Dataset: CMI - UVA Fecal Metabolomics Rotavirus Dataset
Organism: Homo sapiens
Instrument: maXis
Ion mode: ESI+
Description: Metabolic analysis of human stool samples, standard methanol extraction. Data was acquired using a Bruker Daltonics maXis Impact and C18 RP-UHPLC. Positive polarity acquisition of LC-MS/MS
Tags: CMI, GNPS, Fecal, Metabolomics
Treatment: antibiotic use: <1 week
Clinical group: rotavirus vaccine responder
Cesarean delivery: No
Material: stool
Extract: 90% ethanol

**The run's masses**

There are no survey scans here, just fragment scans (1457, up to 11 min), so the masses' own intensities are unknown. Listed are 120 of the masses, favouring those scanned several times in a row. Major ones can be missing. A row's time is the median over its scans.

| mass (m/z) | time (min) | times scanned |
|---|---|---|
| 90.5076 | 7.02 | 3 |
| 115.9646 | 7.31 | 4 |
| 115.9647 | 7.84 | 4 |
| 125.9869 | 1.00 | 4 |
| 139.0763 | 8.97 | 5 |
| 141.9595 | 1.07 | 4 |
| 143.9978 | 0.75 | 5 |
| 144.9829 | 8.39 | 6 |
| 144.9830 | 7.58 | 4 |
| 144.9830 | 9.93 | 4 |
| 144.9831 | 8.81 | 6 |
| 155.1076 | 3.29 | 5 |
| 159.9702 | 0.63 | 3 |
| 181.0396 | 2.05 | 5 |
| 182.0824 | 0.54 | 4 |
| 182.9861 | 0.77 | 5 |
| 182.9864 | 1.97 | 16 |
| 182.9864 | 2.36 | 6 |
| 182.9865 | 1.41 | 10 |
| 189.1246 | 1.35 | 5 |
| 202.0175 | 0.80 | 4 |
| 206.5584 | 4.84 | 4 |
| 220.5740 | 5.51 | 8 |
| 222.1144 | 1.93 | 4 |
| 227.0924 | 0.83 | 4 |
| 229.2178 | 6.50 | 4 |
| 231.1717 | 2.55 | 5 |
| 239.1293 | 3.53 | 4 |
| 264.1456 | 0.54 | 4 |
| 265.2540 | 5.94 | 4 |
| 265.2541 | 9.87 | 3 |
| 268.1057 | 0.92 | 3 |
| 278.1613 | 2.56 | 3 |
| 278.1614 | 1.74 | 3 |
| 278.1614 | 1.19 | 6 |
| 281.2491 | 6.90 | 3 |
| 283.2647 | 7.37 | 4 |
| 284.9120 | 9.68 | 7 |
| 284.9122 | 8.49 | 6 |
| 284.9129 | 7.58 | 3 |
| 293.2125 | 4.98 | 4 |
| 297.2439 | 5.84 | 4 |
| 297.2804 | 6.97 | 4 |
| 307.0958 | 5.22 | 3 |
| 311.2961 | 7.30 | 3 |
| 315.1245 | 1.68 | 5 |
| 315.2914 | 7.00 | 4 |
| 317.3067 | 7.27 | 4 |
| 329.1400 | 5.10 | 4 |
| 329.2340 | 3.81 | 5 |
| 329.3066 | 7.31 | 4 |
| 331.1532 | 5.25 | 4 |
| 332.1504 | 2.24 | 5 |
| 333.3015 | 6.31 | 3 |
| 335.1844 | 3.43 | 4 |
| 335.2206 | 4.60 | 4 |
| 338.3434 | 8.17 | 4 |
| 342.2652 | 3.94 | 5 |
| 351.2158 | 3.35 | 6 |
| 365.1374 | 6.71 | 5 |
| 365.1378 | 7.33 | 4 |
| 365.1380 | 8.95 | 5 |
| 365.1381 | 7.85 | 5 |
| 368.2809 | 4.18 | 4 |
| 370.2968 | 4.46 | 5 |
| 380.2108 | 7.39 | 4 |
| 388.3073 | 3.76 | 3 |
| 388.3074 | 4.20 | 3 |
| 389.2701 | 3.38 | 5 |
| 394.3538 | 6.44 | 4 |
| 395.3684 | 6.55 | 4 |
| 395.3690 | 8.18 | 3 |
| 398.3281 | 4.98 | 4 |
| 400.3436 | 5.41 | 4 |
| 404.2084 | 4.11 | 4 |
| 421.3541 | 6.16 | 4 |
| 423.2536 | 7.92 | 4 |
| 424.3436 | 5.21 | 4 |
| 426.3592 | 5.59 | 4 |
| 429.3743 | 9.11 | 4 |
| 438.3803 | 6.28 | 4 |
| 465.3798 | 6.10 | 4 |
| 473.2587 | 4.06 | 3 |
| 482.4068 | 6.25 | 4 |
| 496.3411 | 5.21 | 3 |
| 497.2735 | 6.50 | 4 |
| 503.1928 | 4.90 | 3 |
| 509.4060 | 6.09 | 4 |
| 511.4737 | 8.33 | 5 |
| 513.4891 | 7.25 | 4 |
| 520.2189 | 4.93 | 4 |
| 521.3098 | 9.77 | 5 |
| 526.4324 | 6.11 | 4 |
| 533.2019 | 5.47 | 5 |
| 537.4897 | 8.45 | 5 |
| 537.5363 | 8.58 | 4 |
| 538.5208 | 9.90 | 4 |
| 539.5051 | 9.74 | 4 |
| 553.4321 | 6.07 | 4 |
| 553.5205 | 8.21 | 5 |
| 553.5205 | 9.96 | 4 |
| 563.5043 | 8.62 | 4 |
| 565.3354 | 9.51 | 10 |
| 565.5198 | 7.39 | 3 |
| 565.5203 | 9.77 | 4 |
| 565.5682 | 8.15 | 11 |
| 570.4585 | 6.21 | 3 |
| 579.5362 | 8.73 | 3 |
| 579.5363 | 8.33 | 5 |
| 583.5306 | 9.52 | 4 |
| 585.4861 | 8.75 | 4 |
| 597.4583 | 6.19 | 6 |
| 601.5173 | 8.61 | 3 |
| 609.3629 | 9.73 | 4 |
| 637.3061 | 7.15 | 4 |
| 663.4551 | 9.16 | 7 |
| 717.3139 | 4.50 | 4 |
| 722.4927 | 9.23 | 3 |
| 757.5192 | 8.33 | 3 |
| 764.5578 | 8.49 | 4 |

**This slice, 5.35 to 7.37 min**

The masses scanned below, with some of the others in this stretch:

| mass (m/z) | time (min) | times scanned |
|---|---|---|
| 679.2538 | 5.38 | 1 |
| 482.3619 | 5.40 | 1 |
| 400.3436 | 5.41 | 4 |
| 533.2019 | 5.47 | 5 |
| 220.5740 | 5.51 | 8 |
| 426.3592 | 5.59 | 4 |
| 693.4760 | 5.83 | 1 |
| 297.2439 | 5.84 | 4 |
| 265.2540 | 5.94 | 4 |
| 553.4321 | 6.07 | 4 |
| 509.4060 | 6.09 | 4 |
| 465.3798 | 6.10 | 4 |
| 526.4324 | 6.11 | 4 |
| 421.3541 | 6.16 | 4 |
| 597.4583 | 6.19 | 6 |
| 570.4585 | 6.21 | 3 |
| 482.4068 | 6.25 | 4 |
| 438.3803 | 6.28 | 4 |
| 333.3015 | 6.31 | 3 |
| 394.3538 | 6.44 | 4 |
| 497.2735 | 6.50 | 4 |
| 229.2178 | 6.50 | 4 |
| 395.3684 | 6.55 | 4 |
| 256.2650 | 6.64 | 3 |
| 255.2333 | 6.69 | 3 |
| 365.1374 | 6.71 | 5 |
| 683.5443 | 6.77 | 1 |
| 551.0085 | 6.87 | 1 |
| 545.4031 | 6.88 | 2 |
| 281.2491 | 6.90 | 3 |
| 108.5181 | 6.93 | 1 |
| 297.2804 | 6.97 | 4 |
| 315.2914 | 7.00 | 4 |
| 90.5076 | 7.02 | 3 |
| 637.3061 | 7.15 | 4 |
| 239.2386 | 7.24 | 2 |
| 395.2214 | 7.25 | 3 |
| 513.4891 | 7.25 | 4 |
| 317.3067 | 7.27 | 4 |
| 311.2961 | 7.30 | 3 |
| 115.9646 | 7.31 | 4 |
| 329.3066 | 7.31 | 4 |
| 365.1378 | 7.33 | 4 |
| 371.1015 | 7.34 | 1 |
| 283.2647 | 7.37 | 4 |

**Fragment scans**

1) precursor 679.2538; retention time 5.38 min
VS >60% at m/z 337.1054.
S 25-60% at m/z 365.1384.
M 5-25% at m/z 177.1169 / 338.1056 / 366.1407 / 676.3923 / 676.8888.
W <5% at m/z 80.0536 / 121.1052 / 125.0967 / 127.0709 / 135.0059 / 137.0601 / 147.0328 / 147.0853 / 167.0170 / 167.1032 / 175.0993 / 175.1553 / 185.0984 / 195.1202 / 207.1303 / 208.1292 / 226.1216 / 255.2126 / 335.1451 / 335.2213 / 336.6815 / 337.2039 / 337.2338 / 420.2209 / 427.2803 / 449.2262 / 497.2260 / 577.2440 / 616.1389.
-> Best ion formula, uncertain: C36H35N6O8+.
Peaks: 137.0601: C8H9O2+; 366.1407: C15H20N5O6+

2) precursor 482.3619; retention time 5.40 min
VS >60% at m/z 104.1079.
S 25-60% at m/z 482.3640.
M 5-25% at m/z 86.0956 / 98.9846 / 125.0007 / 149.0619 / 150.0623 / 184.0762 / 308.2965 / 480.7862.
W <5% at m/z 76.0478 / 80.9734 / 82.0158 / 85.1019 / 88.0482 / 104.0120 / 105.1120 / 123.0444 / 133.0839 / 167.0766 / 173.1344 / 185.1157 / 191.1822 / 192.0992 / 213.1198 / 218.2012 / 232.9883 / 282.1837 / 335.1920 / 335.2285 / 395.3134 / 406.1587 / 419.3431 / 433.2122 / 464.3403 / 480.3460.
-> C24H52NO6P, [M+H]+: LPC O-16:0 or an isomer (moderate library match). Class: ether lysophosphatidylcholine.
Peaks: 98.9846: H4O4P+; 104.1079: C5H14NO+; 125.0007: C2H6O4P+; 482.3640: C24H53NO6P+ precursor

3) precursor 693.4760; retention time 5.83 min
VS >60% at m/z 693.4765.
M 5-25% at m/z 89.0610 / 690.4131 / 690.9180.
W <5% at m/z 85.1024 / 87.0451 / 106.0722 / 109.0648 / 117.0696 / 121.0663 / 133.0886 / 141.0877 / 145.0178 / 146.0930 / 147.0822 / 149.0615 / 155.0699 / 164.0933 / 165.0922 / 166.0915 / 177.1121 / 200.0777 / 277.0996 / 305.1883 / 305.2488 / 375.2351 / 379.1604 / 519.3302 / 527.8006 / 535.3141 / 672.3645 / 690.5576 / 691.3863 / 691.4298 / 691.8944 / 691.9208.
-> Best ion formula, uncertain: C34H70NaO12+. This ion alone may not settle the call.

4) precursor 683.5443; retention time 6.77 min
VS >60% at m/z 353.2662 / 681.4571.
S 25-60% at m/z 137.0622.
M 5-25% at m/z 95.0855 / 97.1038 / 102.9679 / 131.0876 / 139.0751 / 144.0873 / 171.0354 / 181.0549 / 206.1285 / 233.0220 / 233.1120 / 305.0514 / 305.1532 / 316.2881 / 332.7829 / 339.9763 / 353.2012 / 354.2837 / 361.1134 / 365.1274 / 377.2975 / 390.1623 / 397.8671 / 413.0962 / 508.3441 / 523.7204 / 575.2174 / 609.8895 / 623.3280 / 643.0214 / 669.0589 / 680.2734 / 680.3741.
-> Best ion formula, uncertain: C38H76NaO8+. This scan alone may not settle the call. Much of the strong signal is not assigned to this ion.

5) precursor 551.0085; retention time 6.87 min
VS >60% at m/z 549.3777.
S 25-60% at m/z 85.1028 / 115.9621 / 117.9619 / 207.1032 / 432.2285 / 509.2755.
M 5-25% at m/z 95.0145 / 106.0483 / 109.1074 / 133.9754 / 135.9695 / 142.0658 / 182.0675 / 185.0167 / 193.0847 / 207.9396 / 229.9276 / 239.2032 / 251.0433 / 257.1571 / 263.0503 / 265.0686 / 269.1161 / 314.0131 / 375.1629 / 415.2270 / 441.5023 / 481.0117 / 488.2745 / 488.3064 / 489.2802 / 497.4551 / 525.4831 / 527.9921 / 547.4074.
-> Low-mass fragments fit 142.0658 C10H8N+, 95.0145 C5H3O2+, 85.1028 C6H13+.

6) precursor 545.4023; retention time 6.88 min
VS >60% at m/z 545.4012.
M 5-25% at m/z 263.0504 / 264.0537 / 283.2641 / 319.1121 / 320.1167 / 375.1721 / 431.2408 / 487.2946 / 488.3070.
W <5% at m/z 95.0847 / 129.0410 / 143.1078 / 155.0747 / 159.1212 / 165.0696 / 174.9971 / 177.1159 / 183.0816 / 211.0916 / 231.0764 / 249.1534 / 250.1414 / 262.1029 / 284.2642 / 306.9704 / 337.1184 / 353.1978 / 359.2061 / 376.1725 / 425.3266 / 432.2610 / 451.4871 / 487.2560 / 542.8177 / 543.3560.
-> No confident match or formula.

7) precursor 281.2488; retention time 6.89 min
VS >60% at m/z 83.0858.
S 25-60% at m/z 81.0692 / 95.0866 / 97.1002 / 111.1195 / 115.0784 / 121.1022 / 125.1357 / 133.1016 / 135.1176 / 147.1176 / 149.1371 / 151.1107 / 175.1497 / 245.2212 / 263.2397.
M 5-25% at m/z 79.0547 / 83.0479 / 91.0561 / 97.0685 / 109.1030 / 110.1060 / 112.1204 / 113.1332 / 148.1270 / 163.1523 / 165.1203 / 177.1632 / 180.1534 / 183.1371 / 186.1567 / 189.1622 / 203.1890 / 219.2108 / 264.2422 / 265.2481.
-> Ion formula C18H33O2+; adduct and structure open.

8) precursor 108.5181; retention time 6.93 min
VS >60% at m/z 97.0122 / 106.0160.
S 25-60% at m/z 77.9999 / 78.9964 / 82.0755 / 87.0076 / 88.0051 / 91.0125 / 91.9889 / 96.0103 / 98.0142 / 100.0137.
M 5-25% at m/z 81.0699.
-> Unassigned.

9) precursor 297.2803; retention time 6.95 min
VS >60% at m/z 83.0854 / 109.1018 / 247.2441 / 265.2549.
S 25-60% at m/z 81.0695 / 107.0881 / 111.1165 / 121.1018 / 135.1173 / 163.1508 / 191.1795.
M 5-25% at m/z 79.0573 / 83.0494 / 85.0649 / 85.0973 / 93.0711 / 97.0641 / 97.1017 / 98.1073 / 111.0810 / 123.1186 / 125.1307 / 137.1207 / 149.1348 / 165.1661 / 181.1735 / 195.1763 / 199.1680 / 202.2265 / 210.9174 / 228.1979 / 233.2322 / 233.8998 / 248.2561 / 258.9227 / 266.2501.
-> Tentatively the lipid FA 18:1 methyl ester (C19H36O2, [M+H]+).
Peaks: 81.0695: C6H9+; 83.0494: C5H7O+; 83.0854: C6H11+; 85.0649: C5H9O+; 93.0711: C7H9+; 97.0641: C6H9O+; 97.1017: C7H13+; 109.1018: C8H13+ (loss of C11H24O2); 111.0810: C7H11O+ (loss of C12H26O); 111.1165: C8H15+ (loss of C11H22O2); 121.1018: C9H13+; 123.1186: C9H15+ (loss of C10H22O2); 135.1173: C10H15+; 195.1763: C13H23O+ (loss of C6H14O); 247.2441: C18H31+; 265.2549: C18H33O+ (loss of CH4O)

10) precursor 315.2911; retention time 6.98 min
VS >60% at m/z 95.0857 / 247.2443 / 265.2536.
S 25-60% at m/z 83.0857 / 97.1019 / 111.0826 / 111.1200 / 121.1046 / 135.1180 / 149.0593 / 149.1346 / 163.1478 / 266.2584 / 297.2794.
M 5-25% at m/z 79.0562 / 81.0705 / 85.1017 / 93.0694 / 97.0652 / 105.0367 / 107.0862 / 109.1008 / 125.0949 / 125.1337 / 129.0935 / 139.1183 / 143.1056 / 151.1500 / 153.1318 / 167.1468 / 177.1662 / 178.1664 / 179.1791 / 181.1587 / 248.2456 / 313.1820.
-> Ion C19H39O3+, likely [M+H]+ of C19H38O3; structure open. Likely class: Fatty Acyls.
Ranked candidates for C19H38O3 [M+H]+: methyl 8-hydroxyoctadecanoate, CCCCCCCCCCC(O)CCCCCCC(=O)OC (6%); methyl (9R)-9-hydroxyoctadecanoate, CCCCCCCCCC(O)CCCCCCCC(=O)OC (4%); methyl 13-hydroxyoctadecanoate, CCCCCC(O)CCCCCCCCCCCC(=O)OC (3%); Octadecanoic acid, 7-hydroxy-, methyl ester, CCCCCCCCCCCC(O)CCCCCC(=O)OC (3%); none of these (84%)
Peaks: 81.0705: C6H9+; 83.0857: C6H11+; 85.1017: C6H13+; 93.0694: C7H9+; 95.0857: C7H11+; 97.0652: C6H9O+; 97.1019: C7H13+; 107.0862: C8H11+; 109.1008: C8H13+; 125.1337: C9H17+ (loss of C10H22O3); 135.1180: C10H15+; 151.1500: C11H19+; 163.1478: C12H19+; 247.2443: C18H31+; 265.2536: C18H33O+; 297.2794: C19H37O2+ (loss of H2O)

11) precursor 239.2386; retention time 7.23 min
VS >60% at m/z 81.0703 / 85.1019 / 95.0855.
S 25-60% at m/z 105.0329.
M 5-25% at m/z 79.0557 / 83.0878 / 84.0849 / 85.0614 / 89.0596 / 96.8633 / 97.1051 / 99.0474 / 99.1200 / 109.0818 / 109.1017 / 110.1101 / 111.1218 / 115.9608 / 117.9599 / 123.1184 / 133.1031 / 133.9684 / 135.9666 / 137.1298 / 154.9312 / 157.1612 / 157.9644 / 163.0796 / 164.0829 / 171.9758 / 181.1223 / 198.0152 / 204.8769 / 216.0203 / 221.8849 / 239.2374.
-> Ion formula C16H31O+; adduct and structure open. Likely class: Fatty Acyls. May be an in-source fragment.
Peaks: 79.0557: C6H7+; 81.0703: C6H9+ (loss of C10H22O); 85.1019: C6H13+ (loss of C10H18O); 95.0855: C7H11+ (loss of C9H20O); 109.1017: C8H13+ (loss of C8H18O); 123.1184: C9H15+ (loss of C7H16O); 239.2374: C16H31O+ precursor

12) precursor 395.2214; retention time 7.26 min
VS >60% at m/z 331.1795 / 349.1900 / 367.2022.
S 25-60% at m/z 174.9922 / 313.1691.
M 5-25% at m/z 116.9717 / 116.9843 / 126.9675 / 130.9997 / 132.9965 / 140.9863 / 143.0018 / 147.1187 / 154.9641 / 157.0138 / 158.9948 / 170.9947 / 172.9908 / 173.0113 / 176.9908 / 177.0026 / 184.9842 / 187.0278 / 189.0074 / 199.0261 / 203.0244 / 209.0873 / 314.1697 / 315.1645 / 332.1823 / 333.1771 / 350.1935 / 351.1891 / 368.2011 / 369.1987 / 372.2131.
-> Reads as iron adduct ion (FeC17H38N3O2Na+).

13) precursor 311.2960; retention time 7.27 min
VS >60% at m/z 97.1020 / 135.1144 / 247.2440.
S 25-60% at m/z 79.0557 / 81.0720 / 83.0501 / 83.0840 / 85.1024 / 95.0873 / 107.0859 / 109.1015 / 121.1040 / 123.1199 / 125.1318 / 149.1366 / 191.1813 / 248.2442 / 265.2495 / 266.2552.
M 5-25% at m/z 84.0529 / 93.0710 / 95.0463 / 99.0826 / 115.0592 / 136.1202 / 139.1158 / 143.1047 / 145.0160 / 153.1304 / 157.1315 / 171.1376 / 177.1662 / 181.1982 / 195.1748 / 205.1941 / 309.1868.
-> Likely the lipid FA 18:1 ethyl ester (C20H38O2, [M+H]+). Much of the strong signal is not assigned to this ion.

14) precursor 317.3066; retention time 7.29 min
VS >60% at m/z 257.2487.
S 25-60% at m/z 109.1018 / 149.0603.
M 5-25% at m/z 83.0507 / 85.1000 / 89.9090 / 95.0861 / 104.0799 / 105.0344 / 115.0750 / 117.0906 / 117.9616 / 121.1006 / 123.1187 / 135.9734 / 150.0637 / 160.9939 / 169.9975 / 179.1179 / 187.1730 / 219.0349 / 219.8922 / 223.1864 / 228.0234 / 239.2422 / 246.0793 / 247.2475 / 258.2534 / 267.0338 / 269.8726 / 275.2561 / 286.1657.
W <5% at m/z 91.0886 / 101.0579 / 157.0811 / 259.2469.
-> Best ion formula, uncertain: C19H41O3+.
Ranked candidates for C19H40O3 [M+H]+: 3-(1,1-dipropoxyethyl)undecan-1-ol, CCCCCCCCC(CCO)C(C)(OCCC)OCCC (5%); 2-[1,1-di(propan-2-yloxy)propyl]decan-1-ol, CCCCCCCCC(CO)C(CC)(OC(C)C)OC(C)C (4%); 2-(1,1-dipropoxypropyl)decan-1-ol, CCCCCCCCC(CO)C(CC)(OCCC)OCCC (3%); none of these (88%)
Peaks: 83.0507: C5H7O+; 95.0861: C7H11+; 109.1018: C8H13+; 115.0750: C6H11O2+; 117.0906: C6H13O2+; 121.1006: C9H13+; 257.2487: C16H33O2+ (loss of C3H8O)

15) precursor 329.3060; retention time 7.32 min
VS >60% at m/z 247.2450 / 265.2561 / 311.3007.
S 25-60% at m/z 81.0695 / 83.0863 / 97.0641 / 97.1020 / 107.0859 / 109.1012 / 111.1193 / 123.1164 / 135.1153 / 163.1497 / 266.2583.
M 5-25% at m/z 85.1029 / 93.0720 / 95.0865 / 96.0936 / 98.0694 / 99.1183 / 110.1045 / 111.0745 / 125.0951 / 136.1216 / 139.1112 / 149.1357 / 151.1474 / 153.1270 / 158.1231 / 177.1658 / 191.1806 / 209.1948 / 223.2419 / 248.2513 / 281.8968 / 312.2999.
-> Ion C20H41O3+, likely [M+H]+ of C20H40O3; structure open. Likely class: Fatty Acyls.
Ranked candidates for C20H40O3 [M+H]+: ethyl 12-hydroxyoctadecanoate, CCCCCCC(O)CCCCCCCCCCC(=O)OCC (9%); ethyl 10-hydroxyoctadecanoate, CCCCCCCCC(O)CCCCCCCCC(=O)OCC (7%); ethyl 9-hydroxyoctadecanoate, CCCCCCCCCC(O)CCCCCCCC(=O)OCC (6%); none of these (78%)
Peaks: 81.0695: C6H9+; 83.0863: C6H11+; 95.0865: C7H11+; 97.0641: C6H9O+; 97.1020: C7H13+; 99.1183: C7H15+; 107.0859: C8H11+; 109.1012: C8H13+; 123.1164: C9H15+; 139.1112: C9H15O+; 153.1270: C10H17O+; 163.1497: C12H19+; 177.1658: C13H21+; 223.2419: C16H31+ (loss of C4H10O3); 247.2450: C18H31+

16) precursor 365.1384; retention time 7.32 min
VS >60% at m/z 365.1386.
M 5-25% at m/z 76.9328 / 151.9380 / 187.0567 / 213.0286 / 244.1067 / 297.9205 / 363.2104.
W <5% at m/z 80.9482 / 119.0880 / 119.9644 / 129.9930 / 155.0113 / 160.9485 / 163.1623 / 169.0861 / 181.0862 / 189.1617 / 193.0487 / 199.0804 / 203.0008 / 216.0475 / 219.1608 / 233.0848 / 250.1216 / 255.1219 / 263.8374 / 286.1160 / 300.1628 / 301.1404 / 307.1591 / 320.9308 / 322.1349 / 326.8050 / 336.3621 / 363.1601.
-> Best ion formula, uncertain: C20H22NaO5+. This ion alone may not settle the call.

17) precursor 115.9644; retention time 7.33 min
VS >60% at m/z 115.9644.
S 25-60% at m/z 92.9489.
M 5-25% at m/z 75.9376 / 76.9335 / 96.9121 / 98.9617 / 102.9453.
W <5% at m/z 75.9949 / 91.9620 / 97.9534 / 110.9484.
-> Likely inorganic or metal-containing ion.

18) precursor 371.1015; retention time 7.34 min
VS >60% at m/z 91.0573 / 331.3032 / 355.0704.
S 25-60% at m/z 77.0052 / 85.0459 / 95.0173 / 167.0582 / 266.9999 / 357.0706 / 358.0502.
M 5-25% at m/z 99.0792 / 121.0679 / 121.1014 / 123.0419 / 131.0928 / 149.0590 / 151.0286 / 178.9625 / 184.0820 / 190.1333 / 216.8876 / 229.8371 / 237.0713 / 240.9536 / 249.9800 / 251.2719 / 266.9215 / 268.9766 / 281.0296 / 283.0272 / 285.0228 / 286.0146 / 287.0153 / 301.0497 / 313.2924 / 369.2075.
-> Likely siloxane background ion. This scan alone may not settle the call.

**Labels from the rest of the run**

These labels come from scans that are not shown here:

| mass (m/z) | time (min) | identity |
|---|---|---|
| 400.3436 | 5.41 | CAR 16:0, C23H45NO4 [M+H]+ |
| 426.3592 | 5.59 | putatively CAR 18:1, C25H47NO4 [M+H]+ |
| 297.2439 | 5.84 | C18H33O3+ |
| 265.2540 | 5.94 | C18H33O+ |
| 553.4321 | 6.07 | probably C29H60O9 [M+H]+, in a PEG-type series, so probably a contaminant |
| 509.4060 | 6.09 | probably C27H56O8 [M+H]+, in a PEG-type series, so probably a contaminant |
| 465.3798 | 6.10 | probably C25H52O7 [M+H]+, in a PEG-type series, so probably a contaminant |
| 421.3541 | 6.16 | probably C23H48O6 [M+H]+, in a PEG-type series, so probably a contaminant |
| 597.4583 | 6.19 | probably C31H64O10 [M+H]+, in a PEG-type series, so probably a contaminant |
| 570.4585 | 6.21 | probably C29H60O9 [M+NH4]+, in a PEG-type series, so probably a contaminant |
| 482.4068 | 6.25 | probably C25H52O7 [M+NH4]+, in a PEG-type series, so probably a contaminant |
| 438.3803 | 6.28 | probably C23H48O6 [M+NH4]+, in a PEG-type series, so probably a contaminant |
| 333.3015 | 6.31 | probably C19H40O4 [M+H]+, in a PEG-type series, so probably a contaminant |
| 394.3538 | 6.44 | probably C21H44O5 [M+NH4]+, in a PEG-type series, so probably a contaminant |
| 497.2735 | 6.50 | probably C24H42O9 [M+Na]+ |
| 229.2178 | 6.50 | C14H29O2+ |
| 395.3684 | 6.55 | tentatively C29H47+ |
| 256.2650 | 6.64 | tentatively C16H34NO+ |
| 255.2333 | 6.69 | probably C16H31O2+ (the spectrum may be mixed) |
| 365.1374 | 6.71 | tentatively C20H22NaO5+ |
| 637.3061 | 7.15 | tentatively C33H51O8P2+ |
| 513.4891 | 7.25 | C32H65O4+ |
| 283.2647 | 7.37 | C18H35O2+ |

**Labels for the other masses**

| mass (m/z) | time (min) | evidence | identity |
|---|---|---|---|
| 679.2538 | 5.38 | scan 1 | tentatively C36H35N6O8+ |
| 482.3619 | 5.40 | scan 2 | tentatively LPC O-16:0 or an isomer, C24H52NO6P [M+H]+ |
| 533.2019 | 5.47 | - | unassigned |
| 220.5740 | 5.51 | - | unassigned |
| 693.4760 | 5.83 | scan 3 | tentatively C34H70NaO12+ |
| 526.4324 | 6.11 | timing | probably [M+NH4]+ of the molecule that gives 509.4060 (C27H56O8), in a PEG-type series, so probably a contaminant |
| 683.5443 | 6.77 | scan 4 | tentatively C38H76NaO8+ (the spectrum may be mixed) |
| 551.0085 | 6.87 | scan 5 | unassigned |
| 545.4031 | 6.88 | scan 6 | unassigned |
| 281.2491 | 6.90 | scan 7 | probably C18H33O2+ |
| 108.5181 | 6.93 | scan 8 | unassigned |
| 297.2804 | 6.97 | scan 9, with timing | tentatively FA 18:1 methyl ester, C19H36O2 [M+H]+, though it may just be [M+H-H2O]+ of the molecule that gives 315.2914 (C19H38O3) |
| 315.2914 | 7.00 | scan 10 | probably C19H38O3 [M+H]+ |
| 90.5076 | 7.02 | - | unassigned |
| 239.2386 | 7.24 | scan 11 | C16H31O+ |
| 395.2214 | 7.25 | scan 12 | probably an iron adduct ion |
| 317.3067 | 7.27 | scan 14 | tentatively C19H41O3+ |
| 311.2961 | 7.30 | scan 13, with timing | likely FA 18:1 ethyl ester, C20H38O2 [M+H]+ (the spectrum may be mixed), though it may just be [M+H-H2O]+ of the molecule that gives 329.3066 (C20H40O3) |
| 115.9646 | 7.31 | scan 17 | probably an inorganic or metal-containing ion |
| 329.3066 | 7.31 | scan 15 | probably C20H40O3 [M+H]+ |
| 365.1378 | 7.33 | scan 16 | tentatively C20H22NaO5+ |
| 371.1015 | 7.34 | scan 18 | probably a siloxane background ion |

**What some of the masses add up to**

- At 6.09 min, 2 masses probably come from one molecule, C27H56O8, in a PEG-type series, so probably a contaminant: 509.4060 [M+H]+ and 526.4324 [M+NH4]+.